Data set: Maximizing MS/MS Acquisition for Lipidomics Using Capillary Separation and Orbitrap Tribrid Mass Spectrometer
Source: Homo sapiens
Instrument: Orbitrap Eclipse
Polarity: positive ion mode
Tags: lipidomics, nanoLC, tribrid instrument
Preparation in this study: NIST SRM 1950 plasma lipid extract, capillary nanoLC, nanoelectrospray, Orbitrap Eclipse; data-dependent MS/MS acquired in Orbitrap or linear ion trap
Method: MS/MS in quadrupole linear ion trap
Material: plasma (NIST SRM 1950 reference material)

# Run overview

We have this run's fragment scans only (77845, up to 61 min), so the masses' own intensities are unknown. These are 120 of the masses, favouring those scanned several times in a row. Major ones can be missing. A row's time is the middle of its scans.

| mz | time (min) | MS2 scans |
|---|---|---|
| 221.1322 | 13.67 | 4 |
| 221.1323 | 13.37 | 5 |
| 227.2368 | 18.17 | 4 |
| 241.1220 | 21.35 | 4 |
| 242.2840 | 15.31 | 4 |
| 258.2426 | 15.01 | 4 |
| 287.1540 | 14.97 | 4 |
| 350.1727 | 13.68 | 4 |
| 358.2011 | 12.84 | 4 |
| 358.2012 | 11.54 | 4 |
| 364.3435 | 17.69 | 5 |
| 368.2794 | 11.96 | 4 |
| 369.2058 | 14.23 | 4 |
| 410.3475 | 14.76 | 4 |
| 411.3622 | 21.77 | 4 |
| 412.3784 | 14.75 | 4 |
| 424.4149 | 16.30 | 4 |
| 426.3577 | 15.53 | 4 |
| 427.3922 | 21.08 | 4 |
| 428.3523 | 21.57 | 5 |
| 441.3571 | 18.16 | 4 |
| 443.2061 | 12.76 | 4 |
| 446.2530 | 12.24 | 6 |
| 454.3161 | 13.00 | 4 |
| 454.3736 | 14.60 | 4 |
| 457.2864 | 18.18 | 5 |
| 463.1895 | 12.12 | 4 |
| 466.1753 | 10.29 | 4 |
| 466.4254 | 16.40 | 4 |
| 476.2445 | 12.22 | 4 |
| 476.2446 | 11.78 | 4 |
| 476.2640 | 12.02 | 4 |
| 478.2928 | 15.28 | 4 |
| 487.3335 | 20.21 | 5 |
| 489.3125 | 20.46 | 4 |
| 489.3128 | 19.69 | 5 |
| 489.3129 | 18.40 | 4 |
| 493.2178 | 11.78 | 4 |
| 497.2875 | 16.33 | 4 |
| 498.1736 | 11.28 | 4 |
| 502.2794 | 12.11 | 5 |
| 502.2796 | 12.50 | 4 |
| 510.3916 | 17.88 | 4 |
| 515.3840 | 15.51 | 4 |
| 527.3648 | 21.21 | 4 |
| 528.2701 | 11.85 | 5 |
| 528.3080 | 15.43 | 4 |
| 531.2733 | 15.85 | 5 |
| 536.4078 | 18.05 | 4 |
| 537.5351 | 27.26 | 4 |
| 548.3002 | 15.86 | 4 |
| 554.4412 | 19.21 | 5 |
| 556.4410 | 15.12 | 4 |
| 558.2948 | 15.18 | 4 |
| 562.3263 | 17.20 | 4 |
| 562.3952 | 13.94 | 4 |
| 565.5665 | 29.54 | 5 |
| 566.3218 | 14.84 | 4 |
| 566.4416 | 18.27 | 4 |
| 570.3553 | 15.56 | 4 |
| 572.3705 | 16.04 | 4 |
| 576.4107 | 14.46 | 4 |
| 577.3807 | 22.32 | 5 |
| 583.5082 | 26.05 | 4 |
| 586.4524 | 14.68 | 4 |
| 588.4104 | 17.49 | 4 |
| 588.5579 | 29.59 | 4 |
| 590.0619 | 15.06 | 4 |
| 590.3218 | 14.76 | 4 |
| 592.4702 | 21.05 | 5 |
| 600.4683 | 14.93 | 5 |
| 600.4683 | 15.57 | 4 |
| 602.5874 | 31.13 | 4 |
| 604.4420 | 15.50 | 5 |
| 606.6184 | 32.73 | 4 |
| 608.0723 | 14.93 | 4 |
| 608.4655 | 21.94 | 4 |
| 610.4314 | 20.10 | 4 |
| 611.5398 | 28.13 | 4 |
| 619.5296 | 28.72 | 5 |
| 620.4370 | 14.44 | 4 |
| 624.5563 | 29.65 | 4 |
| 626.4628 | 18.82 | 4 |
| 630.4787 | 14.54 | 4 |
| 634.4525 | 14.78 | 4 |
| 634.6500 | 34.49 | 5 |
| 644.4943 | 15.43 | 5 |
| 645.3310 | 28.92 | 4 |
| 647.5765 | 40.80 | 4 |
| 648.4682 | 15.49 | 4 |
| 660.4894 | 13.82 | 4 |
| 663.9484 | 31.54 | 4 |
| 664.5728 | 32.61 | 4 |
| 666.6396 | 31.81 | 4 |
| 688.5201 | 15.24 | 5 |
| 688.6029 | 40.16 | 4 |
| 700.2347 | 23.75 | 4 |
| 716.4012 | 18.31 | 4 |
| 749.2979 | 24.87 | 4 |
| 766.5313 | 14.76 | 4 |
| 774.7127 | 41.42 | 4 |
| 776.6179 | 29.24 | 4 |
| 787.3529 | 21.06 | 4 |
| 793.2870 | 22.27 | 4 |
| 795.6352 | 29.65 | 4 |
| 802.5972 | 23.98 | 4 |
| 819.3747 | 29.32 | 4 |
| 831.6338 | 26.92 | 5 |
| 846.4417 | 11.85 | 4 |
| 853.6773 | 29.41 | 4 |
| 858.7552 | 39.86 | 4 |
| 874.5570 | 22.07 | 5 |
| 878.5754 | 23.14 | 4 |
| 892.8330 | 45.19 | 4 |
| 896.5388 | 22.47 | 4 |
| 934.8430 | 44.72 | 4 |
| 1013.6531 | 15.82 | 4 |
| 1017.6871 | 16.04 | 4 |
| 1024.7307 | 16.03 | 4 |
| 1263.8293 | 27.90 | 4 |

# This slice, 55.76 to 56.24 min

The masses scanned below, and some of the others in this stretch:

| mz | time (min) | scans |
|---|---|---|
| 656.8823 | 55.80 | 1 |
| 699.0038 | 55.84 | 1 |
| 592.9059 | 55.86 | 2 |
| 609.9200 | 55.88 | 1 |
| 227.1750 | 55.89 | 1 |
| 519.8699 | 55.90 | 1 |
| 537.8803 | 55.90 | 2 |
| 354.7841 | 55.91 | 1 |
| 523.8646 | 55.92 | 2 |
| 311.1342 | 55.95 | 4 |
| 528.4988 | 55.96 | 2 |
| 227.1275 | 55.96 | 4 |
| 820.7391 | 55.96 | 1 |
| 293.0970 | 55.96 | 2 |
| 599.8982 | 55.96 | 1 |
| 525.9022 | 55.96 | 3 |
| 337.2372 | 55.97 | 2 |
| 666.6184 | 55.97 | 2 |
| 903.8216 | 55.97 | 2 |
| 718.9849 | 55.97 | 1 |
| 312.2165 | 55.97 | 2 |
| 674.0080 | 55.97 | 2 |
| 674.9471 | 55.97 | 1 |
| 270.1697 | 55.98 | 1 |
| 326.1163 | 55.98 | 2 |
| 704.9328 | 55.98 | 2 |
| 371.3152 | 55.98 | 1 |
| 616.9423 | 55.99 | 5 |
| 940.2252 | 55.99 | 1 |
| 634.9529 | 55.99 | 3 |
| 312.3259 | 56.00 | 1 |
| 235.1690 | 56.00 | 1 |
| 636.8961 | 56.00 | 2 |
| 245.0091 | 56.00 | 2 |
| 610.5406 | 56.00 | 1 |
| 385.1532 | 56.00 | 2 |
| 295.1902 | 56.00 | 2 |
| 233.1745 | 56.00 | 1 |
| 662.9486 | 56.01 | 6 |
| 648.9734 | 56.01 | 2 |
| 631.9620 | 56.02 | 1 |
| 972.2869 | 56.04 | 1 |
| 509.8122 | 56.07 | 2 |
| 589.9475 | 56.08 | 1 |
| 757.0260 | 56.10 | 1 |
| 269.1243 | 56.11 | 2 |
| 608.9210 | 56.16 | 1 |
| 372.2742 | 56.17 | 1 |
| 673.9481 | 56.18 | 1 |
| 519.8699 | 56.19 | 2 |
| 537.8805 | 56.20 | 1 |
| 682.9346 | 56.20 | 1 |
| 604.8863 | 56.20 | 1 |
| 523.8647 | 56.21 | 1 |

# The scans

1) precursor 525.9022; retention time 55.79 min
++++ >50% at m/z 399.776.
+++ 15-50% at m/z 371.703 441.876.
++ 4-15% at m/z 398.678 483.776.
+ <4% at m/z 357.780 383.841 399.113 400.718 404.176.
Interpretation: Likely inorganic or metal-containing ion. Confidence 0.65.

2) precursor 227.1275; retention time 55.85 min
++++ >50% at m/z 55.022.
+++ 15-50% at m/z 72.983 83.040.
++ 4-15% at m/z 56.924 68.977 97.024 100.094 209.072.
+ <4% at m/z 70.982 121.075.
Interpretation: Composition C12H19O4+; not identified further. This scan alone may not settle the call. Some main peaks are unassigned, so the spectrum may be mixed.

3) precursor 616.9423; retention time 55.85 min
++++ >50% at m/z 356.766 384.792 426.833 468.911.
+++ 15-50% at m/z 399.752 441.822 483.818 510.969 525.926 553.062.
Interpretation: Likely inorganic or metal-containing ion. Confidence 0.65.

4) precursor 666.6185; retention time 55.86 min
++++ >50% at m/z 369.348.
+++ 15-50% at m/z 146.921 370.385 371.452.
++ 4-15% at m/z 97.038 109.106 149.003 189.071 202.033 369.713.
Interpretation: Level 3: CE 18:2 | C45H76O2 | [M+NH4]+.

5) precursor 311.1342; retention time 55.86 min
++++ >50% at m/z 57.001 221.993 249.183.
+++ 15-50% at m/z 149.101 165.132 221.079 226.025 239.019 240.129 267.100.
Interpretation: Likely siloxane background ion. This scan alone may not settle the call. Confidence 0.93.

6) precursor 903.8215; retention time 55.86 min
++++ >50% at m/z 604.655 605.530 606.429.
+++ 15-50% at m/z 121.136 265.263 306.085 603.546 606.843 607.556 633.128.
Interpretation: Best ion formula, uncertain: C57H108NO6+. The selected precursor is its M+1 isotope peak.

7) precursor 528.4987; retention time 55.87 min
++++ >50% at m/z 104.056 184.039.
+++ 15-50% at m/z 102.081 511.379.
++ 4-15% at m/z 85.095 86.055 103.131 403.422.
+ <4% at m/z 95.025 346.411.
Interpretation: Best ion formula, uncertain: C32H66NO4+. Some main peaks are unassigned, so the spectrum may be mixed.

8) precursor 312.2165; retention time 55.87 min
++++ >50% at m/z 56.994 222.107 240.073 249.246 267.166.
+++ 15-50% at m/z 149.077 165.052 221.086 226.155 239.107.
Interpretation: Not annotated.

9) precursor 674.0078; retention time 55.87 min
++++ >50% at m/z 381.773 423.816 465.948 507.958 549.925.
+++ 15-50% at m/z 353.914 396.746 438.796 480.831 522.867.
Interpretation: Likely inorganic or metal-containing ion. Confidence 0.65.

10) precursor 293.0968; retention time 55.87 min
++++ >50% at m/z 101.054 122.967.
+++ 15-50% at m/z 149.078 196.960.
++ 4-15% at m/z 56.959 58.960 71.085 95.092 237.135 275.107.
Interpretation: Composition C19H14FO2+; not identified further. This scan alone may not settle the call. Some main peaks are unassigned, so the spectrum may be mixed.

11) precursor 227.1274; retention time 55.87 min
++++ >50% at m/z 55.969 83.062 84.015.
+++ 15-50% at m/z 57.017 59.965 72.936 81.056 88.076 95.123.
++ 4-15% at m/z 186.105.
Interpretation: Best ion formula, uncertain: C12H19O4+. This scan alone may not settle the call. Some main peaks are unassigned, so the spectrum may be mixed.

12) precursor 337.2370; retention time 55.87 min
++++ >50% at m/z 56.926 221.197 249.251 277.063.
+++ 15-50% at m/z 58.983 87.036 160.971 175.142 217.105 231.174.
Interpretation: Best ion formula, uncertain: C20H33O4+. Some main peaks are unassigned, so the spectrum may be mixed.

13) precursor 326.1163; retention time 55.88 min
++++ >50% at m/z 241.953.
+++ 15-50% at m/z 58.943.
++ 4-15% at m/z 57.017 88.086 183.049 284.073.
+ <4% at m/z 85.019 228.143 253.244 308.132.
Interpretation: Best ion formula, uncertain: C14H20N3O4S+. This scan alone may not settle the call. Some main peaks are unassigned, so the spectrum may be mixed.

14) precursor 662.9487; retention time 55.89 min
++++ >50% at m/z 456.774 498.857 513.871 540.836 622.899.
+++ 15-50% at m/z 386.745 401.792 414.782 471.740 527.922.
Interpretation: Likely inorganic or metal-containing ion. Confidence 0.65.

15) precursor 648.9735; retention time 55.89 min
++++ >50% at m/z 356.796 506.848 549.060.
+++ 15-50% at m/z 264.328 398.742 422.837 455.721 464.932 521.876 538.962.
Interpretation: Likely inorganic or metal-containing ion. Confidence 0.65.

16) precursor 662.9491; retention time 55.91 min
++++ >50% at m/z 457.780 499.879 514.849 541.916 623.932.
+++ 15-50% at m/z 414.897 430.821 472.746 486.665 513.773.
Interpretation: Likely inorganic or metal-containing ion. Confidence 0.65.

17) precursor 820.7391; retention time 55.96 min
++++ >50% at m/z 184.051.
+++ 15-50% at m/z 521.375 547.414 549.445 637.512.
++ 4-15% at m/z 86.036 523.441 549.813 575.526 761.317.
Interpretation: Best ion formula, uncertain: C51H98NO6+.

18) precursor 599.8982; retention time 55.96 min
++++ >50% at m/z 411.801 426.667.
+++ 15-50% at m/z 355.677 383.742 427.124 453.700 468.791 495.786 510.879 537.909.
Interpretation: Likely inorganic or metal-containing ion. Confidence 0.65.

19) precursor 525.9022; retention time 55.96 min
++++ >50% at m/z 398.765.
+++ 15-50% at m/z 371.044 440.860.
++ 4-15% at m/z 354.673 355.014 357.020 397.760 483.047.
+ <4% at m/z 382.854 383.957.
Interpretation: Likely inorganic or metal-containing ion. Confidence 0.65.

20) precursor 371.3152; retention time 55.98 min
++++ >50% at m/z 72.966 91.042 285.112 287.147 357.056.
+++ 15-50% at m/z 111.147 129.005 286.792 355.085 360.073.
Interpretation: Unknown.

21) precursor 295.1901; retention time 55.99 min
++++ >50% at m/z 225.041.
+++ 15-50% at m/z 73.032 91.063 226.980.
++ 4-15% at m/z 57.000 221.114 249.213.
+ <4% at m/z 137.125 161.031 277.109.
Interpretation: Best ion formula, uncertain: C17H27O4+. Another ion of the same compound would help confirm this. Some main peaks are unassigned, so the spectrum may be mixed.

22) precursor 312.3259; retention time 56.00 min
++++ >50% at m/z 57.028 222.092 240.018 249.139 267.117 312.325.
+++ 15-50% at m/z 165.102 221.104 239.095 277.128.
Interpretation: Not annotated.

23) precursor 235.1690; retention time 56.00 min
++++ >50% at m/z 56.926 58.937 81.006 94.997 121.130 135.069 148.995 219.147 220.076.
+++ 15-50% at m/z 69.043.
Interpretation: Unassigned.

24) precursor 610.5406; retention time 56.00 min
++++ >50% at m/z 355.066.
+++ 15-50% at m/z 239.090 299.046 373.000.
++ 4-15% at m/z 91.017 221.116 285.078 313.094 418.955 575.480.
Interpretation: Best ion formula, uncertain: C37H72NO5+. This scan alone may not settle the call. Some main peaks are unassigned, so the spectrum may be mixed.

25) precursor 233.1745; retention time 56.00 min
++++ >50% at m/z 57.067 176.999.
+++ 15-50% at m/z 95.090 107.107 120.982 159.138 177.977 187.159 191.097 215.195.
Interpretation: No annotation.

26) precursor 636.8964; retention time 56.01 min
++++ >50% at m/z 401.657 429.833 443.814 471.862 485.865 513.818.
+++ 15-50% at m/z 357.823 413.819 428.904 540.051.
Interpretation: Likely inorganic or metal-containing ion. Confidence 0.65.

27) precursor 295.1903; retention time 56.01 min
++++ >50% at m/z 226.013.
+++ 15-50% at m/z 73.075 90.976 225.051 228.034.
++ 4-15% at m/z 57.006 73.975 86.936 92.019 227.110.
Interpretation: Best ion formula, uncertain: C17H27O4+. Another ion of the same compound would help confirm this. Some main peaks are unassigned, so the spectrum may be mixed.

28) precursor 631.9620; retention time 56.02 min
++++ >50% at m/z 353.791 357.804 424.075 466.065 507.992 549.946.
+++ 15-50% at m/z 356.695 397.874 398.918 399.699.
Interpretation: Likely inorganic or metal-containing ion. Confidence 0.65.

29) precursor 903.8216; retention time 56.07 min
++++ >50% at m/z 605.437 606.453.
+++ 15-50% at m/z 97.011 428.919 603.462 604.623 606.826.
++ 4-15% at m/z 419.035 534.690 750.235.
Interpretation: Composition C57H108NO6+; not identified further. The selected precursor is its M+1 isotope peak.

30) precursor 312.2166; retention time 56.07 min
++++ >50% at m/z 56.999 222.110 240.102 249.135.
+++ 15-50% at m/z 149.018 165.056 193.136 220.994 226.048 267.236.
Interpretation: Best ion formula, uncertain: C17H30NO4+. This scan alone may not settle the call. Some main peaks are unassigned, so the spectrum may be mixed.

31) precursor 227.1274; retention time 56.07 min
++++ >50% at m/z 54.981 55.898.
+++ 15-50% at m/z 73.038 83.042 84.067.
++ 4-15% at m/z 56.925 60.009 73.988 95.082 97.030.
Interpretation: Best ion formula, uncertain: C12H19O4+. This scan alone may not settle the call. Some main peaks are unassigned, so the spectrum may be mixed.

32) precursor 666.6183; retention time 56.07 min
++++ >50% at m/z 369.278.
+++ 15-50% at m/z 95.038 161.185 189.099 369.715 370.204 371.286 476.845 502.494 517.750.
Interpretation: Composition C45H80NO2+; not identified further. This scan alone may not settle the call. Some main peaks are unassigned, so the spectrum may be mixed.

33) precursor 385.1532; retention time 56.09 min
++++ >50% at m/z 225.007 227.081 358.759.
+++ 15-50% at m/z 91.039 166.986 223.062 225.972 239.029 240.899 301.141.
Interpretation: Unassigned.

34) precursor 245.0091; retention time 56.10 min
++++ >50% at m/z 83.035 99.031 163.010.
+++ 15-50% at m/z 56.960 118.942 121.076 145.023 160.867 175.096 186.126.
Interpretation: No annotation.

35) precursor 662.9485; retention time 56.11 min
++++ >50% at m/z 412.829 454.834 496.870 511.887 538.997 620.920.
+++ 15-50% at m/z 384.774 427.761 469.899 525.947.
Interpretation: Likely inorganic or metal-containing ion. Confidence 0.65.

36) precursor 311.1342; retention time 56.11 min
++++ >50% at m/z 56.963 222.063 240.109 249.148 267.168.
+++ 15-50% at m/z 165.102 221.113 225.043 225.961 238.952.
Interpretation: Likely siloxane background ion. This scan alone may not settle the call. Confidence 0.93.

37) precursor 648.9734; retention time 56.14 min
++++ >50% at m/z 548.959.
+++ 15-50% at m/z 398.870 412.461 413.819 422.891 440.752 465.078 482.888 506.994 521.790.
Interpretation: Likely inorganic or metal-containing ion. Confidence 0.65.

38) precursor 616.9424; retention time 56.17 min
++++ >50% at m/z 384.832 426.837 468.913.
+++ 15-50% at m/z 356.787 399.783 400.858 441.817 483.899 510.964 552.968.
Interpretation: Likely inorganic or metal-containing ion. Confidence 0.65.

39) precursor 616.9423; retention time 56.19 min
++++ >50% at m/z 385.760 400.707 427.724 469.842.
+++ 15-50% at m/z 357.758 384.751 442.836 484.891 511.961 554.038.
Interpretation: Likely inorganic or metal-containing ion. Confidence 0.65.

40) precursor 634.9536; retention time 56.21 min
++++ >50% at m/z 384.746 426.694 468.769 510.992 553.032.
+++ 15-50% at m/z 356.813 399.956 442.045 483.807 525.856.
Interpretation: Likely inorganic or metal-containing ion. Confidence 0.65.

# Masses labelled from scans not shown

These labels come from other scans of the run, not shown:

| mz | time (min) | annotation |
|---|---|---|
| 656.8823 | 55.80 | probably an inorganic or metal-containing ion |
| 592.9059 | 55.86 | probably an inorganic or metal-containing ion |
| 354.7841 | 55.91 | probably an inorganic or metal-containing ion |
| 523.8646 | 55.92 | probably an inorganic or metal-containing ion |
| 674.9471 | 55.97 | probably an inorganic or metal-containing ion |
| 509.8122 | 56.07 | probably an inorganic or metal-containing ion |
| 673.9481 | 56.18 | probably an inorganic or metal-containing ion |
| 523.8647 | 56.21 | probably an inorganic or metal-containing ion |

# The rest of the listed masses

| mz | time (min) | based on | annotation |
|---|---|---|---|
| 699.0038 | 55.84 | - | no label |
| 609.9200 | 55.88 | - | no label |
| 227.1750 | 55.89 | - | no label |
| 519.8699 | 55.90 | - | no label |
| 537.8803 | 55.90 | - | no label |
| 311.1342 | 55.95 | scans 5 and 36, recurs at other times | probably a siloxane background ion (perhaps background, or a peak's tail) |
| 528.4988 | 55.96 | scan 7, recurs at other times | tentatively C32H66NO4+ (the spectrum may be mixed) (perhaps background, or a peak's tail) |
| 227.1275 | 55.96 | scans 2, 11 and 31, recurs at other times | probably C12H19O4+ (the spectrum may be mixed) (perhaps background, or a peak's tail) |
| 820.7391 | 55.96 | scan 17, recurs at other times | tentatively C51H98NO6+ (perhaps background, or a peak's tail) |
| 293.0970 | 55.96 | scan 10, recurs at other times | probably C19H14FO2+ (the spectrum may be mixed) (perhaps background, or a peak's tail) |
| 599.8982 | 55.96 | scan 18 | probably an inorganic or metal-containing ion |
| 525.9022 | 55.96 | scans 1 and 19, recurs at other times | probably an inorganic or metal-containing ion (perhaps background, or a peak's tail) |
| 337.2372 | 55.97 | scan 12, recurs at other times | tentatively C20H33O4+ (the spectrum may be mixed) (perhaps background, or a peak's tail) |
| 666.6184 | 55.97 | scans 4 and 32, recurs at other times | CE 18:2, C45H76O2 [M+NH4]+ (perhaps background, or a peak's tail) |
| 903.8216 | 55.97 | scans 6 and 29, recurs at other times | perhaps an isotope peak of C57H108NO6+ (perhaps background, or a peak's tail) |
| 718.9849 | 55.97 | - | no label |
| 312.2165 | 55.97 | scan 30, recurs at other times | tentatively C17H30NO4+ (the spectrum may be mixed) (perhaps background, or a peak's tail) |
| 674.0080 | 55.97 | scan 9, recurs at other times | probably an inorganic or metal-containing ion (perhaps background, or a peak's tail) |
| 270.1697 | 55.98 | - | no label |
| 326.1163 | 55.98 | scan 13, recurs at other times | tentatively C14H20N3O4S+ (the spectrum may be mixed) (perhaps background, or a peak's tail) |
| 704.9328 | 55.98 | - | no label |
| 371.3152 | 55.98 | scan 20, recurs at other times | no label (perhaps background, or a peak's tail) |
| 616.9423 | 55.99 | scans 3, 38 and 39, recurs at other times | probably an inorganic or metal-containing ion (perhaps background, or a peak's tail) |
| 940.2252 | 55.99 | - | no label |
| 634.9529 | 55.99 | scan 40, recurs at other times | probably an inorganic or metal-containing ion (perhaps background, or a peak's tail) |
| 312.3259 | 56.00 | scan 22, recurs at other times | no label (perhaps background, or a peak's tail) |
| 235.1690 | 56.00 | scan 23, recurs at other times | no label (perhaps background, or a peak's tail) |
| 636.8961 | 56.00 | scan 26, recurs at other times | probably an inorganic or metal-containing ion (perhaps background, or a peak's tail) |
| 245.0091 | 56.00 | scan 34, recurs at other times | no label (perhaps background, or a peak's tail) |
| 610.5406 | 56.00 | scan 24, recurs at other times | tentatively C37H72NO5+ (the spectrum may be mixed) (perhaps background, or a peak's tail) |
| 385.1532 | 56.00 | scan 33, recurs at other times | no label (perhaps background, or a peak's tail) |
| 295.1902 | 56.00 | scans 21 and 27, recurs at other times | tentatively C17H27O4+ (the spectrum may be mixed) (perhaps background, or a peak's tail) |
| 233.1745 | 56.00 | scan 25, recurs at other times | no label (perhaps background, or a peak's tail) |
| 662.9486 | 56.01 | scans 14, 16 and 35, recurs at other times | probably an inorganic or metal-containing ion (perhaps background, or a peak's tail) |
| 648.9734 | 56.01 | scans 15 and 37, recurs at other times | probably an inorganic or metal-containing ion (perhaps background, or a peak's tail) |
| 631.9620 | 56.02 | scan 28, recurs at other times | probably an inorganic or metal-containing ion (perhaps background, or a peak's tail) |
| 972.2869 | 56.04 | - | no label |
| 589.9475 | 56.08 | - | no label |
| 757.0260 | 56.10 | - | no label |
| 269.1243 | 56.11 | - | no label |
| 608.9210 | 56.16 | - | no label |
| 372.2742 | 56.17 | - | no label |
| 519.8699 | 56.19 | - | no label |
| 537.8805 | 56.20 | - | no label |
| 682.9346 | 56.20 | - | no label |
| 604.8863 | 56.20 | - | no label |